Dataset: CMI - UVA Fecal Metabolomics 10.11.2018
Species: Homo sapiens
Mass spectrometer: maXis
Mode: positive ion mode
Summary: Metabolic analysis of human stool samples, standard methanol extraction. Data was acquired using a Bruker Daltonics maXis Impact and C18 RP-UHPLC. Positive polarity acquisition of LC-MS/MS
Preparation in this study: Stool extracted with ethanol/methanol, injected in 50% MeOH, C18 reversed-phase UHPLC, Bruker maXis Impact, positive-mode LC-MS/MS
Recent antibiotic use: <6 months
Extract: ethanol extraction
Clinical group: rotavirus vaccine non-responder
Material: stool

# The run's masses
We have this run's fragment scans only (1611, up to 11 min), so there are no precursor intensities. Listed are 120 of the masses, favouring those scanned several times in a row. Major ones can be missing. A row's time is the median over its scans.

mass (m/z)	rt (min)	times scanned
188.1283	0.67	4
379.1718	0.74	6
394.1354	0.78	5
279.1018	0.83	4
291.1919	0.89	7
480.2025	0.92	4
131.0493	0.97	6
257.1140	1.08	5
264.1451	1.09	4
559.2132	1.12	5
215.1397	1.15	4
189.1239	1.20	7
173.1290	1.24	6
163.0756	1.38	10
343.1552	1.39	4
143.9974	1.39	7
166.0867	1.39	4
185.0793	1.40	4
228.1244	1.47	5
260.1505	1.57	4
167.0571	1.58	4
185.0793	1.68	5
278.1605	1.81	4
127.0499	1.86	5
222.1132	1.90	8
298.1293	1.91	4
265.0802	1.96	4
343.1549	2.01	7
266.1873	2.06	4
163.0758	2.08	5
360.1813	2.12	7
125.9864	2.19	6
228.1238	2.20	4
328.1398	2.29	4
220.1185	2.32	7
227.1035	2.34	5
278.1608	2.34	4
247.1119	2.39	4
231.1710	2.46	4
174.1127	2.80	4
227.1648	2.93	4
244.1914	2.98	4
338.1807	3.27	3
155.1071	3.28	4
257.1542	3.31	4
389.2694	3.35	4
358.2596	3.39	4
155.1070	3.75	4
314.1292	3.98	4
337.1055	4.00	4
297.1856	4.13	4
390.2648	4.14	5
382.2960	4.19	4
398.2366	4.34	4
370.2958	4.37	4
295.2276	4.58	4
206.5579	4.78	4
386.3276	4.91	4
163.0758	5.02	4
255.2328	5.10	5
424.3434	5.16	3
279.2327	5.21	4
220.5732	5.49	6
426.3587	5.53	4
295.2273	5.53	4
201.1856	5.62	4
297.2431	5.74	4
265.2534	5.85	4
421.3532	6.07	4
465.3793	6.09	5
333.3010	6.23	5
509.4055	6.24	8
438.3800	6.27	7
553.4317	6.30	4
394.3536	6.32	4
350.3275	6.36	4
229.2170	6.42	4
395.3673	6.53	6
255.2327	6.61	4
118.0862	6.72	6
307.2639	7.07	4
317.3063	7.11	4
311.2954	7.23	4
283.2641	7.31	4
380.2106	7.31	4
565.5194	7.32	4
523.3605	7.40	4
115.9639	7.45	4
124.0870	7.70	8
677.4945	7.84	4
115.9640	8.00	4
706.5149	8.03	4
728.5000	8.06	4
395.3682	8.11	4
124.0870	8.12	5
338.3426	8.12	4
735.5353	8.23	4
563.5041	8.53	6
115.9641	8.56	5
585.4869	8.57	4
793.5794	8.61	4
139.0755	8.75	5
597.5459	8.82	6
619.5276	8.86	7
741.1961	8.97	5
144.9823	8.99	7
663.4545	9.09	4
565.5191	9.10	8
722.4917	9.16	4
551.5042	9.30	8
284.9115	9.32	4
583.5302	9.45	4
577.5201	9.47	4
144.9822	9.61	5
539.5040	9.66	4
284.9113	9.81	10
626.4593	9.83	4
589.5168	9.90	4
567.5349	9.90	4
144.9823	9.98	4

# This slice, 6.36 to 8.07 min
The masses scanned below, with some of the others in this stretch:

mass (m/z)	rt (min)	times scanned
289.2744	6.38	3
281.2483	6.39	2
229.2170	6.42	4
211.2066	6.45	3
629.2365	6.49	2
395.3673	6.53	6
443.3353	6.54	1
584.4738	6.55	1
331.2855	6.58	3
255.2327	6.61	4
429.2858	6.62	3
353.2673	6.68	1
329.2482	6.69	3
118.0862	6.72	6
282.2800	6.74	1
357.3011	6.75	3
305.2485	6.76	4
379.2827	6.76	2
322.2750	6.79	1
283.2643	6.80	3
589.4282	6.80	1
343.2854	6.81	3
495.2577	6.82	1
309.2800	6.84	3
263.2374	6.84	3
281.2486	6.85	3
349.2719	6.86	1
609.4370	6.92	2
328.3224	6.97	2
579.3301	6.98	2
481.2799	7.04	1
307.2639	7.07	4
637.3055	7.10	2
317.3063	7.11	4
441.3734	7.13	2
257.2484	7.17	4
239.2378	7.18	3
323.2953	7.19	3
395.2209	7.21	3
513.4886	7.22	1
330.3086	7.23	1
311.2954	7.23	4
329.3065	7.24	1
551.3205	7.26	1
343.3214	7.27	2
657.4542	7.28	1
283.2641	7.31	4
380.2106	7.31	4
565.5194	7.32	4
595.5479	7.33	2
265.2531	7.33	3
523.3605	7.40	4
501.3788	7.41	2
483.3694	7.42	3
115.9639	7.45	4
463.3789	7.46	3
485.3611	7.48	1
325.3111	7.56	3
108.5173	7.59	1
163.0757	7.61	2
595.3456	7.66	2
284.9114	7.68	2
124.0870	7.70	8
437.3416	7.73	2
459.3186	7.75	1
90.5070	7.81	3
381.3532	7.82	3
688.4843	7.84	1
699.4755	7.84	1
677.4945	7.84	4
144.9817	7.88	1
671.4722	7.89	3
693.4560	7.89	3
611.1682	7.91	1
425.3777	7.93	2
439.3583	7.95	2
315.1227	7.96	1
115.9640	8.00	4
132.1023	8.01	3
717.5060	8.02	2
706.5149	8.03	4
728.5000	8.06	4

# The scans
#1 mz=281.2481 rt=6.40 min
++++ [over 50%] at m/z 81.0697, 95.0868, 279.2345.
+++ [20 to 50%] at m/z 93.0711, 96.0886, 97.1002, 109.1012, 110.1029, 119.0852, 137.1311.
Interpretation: Ion formula C18H33O2+; adduct and structure open.

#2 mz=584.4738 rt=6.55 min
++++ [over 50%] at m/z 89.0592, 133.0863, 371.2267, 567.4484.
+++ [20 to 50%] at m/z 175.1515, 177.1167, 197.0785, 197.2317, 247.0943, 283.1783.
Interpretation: Ion formula probably C30H66NO9+.

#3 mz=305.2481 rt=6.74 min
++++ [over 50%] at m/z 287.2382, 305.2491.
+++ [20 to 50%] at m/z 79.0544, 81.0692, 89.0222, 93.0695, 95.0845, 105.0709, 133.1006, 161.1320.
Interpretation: Ion formula C20H33O2+; adduct and structure open.

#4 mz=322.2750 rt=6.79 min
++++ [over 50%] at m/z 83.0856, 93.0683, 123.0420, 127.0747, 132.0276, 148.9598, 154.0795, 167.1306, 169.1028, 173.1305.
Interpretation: Ion formula C20H36NO2+; adduct and structure open. Much of the strong signal is not assigned to this ion.

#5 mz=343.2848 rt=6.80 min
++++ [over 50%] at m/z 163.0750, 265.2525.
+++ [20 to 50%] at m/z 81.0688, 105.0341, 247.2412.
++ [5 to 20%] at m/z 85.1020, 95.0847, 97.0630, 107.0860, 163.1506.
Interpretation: Ion C20H39O4+, likely [M+H]+ of C20H38O4; structure open.
Annotated peaks: 85.1020 = C6H13+; 95.0847 = C7H11+; 105.0341 = C7H5O+; 107.0860 = C8H11+; 247.2412 = C18H31+; 265.2525 = C18H33O+ (loss of C2H6O3)
Candidates for C20H38O4 [M+H]+, with the chance of each: 9-acetyloxyoctadecanoic acid, CCCCCCCCCC(CCCCCCCC(=O)O)OC(C)=O, p=0.07; 12-acetyloxyoctadecanoic acid, CCCCCCC(CCCCCCCCCCC(=O)O)OC(C)=O, p=0.05; other, p=0.88

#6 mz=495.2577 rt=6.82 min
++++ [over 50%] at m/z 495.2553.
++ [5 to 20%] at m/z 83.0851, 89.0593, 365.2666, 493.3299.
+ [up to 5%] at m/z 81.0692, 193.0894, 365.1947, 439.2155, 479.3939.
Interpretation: Fragments with one fitting formula: 89.0593 C4H9O2+, 83.0851 C6H11+. Often a marker: 89.0593 (polyethylene glycol unit); isomers are possible.

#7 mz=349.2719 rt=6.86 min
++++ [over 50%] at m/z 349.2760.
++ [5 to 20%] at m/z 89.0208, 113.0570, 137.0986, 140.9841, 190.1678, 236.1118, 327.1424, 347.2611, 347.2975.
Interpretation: Not annotated.

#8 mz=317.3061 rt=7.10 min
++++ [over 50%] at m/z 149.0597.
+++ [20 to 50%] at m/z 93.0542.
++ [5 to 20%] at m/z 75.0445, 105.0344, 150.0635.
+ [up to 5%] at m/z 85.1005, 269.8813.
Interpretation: Ion formula probably C19H41O3+. A better scan would help confirm this.

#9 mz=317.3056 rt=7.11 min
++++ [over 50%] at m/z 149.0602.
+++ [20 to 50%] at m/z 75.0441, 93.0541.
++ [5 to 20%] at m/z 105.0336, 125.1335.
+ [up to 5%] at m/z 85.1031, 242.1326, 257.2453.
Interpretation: Ion formula probably C19H41O3+. A better scan would help confirm this.

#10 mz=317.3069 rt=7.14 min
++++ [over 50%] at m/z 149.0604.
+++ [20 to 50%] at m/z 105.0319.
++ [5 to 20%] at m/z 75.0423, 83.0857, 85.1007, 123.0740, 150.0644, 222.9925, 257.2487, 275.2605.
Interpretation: Ion formula C19H41O3+; adduct and structure open. A better scan would help confirm this.

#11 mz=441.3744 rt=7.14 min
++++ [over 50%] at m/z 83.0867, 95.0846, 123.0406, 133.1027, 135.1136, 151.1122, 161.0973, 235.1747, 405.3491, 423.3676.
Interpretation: Ion formula probably C30H49O2+. Much of the strong signal is not assigned to this ion.

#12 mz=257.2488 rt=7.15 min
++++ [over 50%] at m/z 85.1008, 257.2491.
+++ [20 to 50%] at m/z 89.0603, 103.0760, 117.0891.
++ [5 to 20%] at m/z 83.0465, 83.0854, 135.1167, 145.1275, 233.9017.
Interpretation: Ion formula C16H33O2+; adduct and structure open.

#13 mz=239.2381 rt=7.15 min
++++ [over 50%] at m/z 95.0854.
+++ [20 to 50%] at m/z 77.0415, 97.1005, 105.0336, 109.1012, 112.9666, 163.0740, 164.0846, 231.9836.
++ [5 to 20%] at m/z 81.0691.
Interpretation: Ion formula probably C16H31O+. Much of the strong signal is not assigned to this ion.

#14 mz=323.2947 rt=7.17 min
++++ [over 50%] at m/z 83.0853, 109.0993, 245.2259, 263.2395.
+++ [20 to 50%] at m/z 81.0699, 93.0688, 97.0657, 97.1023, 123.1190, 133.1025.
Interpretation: Ion formula probably C21H39O2+. A better scan would help confirm this. Much of the strong signal is not assigned to this ion.

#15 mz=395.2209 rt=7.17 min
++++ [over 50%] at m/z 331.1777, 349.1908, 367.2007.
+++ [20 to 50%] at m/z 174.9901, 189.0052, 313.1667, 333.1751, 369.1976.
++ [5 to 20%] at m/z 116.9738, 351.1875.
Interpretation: Probably not a sample metabolite as such: iron adduct ion, FeC17H38N3O2Na+.

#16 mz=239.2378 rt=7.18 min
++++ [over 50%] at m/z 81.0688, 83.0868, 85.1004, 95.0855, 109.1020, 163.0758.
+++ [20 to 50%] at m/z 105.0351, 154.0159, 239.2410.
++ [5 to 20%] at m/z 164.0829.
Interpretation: Ion formula C16H31O+; adduct and structure open. A better scan would help confirm this.

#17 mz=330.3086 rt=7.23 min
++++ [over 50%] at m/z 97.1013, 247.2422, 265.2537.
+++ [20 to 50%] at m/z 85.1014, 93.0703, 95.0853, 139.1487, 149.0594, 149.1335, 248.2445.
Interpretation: Ion C20H41O3+, likely [M+H]+ of C20H40O3; structure open. Class: Fatty Acyls. The selected precursor is its M+1 isotope peak.

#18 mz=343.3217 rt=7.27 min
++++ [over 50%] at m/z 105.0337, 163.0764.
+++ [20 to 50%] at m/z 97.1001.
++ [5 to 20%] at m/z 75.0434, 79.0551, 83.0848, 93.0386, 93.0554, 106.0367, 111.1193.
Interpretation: Ion formula probably C21H43O3+.

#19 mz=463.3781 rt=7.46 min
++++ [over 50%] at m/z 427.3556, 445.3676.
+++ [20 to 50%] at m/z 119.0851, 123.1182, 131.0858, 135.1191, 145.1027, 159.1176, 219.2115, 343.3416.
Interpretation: Ion formula probably C29H51O4+.

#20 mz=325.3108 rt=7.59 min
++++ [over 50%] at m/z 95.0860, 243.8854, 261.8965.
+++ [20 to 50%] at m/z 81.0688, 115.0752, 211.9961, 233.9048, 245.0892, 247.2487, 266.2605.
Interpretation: Ion formula probably C21H41O2+. A better scan would help confirm this.

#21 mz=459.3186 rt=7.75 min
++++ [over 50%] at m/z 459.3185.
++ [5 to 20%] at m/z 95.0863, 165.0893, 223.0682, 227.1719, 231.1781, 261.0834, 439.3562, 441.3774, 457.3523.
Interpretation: Fragments with one fitting formula: 95.0863 C7H11+.

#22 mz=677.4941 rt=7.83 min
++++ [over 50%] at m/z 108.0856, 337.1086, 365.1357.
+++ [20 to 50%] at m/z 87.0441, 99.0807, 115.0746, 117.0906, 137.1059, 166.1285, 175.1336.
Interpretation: Fragments with one fitting formula: 99.0807 C6H11O+, 87.0441 C4H7O2+.

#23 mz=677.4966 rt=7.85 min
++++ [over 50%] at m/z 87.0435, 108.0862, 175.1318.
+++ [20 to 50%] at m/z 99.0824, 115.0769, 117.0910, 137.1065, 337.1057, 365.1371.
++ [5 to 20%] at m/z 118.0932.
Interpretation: Fragments with one fitting formula: 117.0910 C6H13O2+, 87.0435 C4H7O2+.

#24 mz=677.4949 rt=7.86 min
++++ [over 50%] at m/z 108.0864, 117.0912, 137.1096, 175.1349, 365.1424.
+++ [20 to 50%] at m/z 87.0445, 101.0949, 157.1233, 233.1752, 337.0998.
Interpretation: Fragments with one fitting formula: 117.0912 C6H13O2+, 87.0445 C4H7O2+.

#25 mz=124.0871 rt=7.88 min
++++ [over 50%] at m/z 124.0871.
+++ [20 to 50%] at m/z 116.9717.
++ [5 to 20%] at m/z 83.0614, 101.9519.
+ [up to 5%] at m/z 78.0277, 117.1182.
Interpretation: Ion formula C6H10N3+; adduct and structure open. A better scan would help confirm this.

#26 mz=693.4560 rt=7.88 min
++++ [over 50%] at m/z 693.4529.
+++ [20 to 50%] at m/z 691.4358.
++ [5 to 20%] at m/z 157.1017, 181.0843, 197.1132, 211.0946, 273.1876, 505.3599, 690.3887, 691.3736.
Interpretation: Ion formula C37H66NaO10+; adduct and structure open. A better scan would help confirm this.

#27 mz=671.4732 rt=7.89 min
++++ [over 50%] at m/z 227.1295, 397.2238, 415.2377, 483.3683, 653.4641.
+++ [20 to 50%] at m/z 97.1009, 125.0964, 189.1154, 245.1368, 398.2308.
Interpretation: Ion formula C37H67O10+; adduct and structure open. A better scan would help confirm this.

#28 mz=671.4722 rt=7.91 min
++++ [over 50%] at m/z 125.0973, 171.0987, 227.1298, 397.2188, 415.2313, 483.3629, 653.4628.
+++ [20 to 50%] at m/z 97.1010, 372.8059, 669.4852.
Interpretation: Ion formula C37H67O10+; adduct and structure open. A better scan would help confirm this.

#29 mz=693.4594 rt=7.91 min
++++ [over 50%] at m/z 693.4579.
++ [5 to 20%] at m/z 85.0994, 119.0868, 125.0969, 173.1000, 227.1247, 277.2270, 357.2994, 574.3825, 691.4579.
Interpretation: Ion formula probably C37H66NaO10+. A better scan would help confirm this.

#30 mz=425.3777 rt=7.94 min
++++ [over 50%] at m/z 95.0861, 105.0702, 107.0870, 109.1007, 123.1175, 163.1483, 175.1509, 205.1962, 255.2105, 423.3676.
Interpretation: Ion formula C30H49O+; adduct and structure open.

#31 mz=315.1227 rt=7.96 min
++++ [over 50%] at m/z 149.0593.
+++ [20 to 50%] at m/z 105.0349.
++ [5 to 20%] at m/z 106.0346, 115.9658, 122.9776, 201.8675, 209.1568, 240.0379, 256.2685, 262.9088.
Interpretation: [M+H]+ of C18H18O5; probably Diethylene glycol dibenzoate, O=C(OCCOCCOC(=O)c1ccccc1)c1ccccc1 or a near isomer.
Annotated peaks: 149.0593 = C9H9O2+ (loss of C9H10O3)
Candidates for C18H18O5 [M+H]+, with the chance of each: Diethylene glycol dibenzoate, O=C(OCCOCCOC(=O)c1ccccc1)c1ccccc1, p=0.44; other, p=0.56

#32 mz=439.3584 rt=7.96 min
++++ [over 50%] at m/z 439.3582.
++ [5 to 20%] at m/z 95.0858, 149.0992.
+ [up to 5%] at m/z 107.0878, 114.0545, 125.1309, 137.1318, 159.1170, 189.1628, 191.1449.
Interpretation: Ion formula C30H47O2+; adduct and structure open.

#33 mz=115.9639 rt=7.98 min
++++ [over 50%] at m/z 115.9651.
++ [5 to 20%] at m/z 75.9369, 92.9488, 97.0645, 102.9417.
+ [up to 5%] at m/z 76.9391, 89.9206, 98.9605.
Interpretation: Likely inorganic or metal-containing ion.

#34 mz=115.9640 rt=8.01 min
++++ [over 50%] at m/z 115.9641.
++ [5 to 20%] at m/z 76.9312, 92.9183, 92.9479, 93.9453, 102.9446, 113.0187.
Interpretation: Likely inorganic or metal-containing ion. A better scan would help confirm this.

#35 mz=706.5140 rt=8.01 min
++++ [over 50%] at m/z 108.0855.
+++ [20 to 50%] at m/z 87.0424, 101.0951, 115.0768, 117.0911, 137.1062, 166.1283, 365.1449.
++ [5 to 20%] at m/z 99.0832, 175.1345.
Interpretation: Fragments with one fitting formula: 117.0911 C6H13O2+.

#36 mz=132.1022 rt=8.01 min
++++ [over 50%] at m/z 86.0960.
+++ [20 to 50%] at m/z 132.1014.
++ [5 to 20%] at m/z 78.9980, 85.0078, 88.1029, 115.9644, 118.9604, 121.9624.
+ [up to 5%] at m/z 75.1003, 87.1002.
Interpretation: [M+H]+ of C6H13NO2; a weak lead is Leucine, CC(C)CC(N)C(=O)O or something close to it.
Annotated peaks: 86.0960 = C5H12N+ (loss of CH2O2); 132.1014 = C6H14NO2+ precursor

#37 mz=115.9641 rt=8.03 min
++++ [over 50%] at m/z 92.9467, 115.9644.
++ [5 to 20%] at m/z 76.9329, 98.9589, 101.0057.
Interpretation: Likely inorganic or metal-containing ion.

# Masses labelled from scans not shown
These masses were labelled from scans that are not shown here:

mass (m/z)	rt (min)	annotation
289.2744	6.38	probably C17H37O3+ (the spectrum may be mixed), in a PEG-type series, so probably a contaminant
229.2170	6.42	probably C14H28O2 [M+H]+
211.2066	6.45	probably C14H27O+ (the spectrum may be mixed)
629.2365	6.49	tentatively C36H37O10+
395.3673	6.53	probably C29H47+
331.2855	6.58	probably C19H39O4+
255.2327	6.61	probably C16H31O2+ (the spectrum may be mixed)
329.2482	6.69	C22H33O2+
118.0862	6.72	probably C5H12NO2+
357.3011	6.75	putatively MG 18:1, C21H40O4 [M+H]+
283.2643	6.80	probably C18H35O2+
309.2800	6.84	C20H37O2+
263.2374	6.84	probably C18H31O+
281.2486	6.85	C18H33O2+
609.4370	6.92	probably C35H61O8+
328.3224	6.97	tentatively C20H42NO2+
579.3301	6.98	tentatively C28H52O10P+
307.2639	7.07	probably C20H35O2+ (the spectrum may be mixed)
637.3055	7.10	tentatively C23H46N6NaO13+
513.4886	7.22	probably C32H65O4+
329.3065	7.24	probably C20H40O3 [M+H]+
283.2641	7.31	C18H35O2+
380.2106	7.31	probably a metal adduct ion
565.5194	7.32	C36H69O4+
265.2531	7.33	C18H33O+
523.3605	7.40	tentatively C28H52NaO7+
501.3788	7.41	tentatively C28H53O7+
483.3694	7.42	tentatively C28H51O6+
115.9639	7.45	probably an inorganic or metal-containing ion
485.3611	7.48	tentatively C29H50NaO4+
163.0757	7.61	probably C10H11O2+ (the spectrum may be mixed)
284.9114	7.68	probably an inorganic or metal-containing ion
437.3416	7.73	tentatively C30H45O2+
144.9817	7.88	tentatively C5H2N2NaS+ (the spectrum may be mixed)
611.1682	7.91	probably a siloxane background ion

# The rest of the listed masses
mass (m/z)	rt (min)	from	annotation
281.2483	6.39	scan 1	probably C18H33O2+
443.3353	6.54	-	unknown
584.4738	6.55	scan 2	tentatively C30H66NO9+
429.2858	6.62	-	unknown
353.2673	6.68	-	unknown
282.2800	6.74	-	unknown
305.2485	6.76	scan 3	probably C20H33O2+
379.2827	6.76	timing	probably [M+Na]+ of the molecule that gives 357.3011 (putatively MG 18:1)
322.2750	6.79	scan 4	probably C20H36NO2+ (the spectrum may be mixed)
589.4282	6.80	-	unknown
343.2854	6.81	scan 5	probably C20H38O4 [M+H]+
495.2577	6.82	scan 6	unknown
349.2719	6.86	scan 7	unknown
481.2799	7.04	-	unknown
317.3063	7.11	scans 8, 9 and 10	tentatively C19H41O3+
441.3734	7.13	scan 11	tentatively C30H49O2+ (the spectrum may be mixed)
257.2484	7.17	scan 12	probably C16H33O2+
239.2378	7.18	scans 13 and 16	tentatively C16H31O+ (the spectrum may be mixed)
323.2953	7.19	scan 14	tentatively C21H39O2+ (the spectrum may be mixed)
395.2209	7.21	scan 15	probably an iron adduct ion
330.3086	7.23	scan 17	perhaps an isotope peak of C20H41O3+
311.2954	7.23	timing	probably [M+H-H2O]+ of the molecule that gives 329.3065 (C20H40O3)
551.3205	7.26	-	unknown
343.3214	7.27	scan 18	tentatively C21H43O3+
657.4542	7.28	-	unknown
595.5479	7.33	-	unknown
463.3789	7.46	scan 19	tentatively C29H51O4+
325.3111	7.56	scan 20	tentatively C21H41O2+
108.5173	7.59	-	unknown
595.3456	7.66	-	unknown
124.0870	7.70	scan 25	probably C6H10N3+
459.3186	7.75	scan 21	unknown
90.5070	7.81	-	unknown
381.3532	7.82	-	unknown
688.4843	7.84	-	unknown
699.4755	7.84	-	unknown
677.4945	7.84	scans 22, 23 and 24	unknown
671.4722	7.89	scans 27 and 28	probably C37H67O10+
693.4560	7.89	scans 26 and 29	probably C37H66NaO10+
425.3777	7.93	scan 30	probably C30H49O+
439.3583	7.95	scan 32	probably C30H47O2+
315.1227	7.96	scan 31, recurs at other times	likely Diethylene glycol dibenzoate or an isomer, C18H18O5 [M+H]+, usually a lab contaminant (perhaps background, or a peak's tail)
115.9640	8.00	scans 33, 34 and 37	probably an inorganic or metal-containing ion
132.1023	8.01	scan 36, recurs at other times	tentatively Leucine or an isomer, C6H13NO2 [M+H]+ (perhaps background, or a peak's tail)
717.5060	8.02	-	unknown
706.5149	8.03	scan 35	unknown
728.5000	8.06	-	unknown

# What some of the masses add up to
- At 6.75 min, 2 masses probably come from one molecule, putatively MG 18:1 (C21H40O4): 357.3011 [M+H]+ and 379.2827 [M+Na]+.
- At 7.24 min, 2 masses probably come from one molecule, C20H40O3: 329.3065 [M+H]+ and 311.2954 [M+H-H2O]+.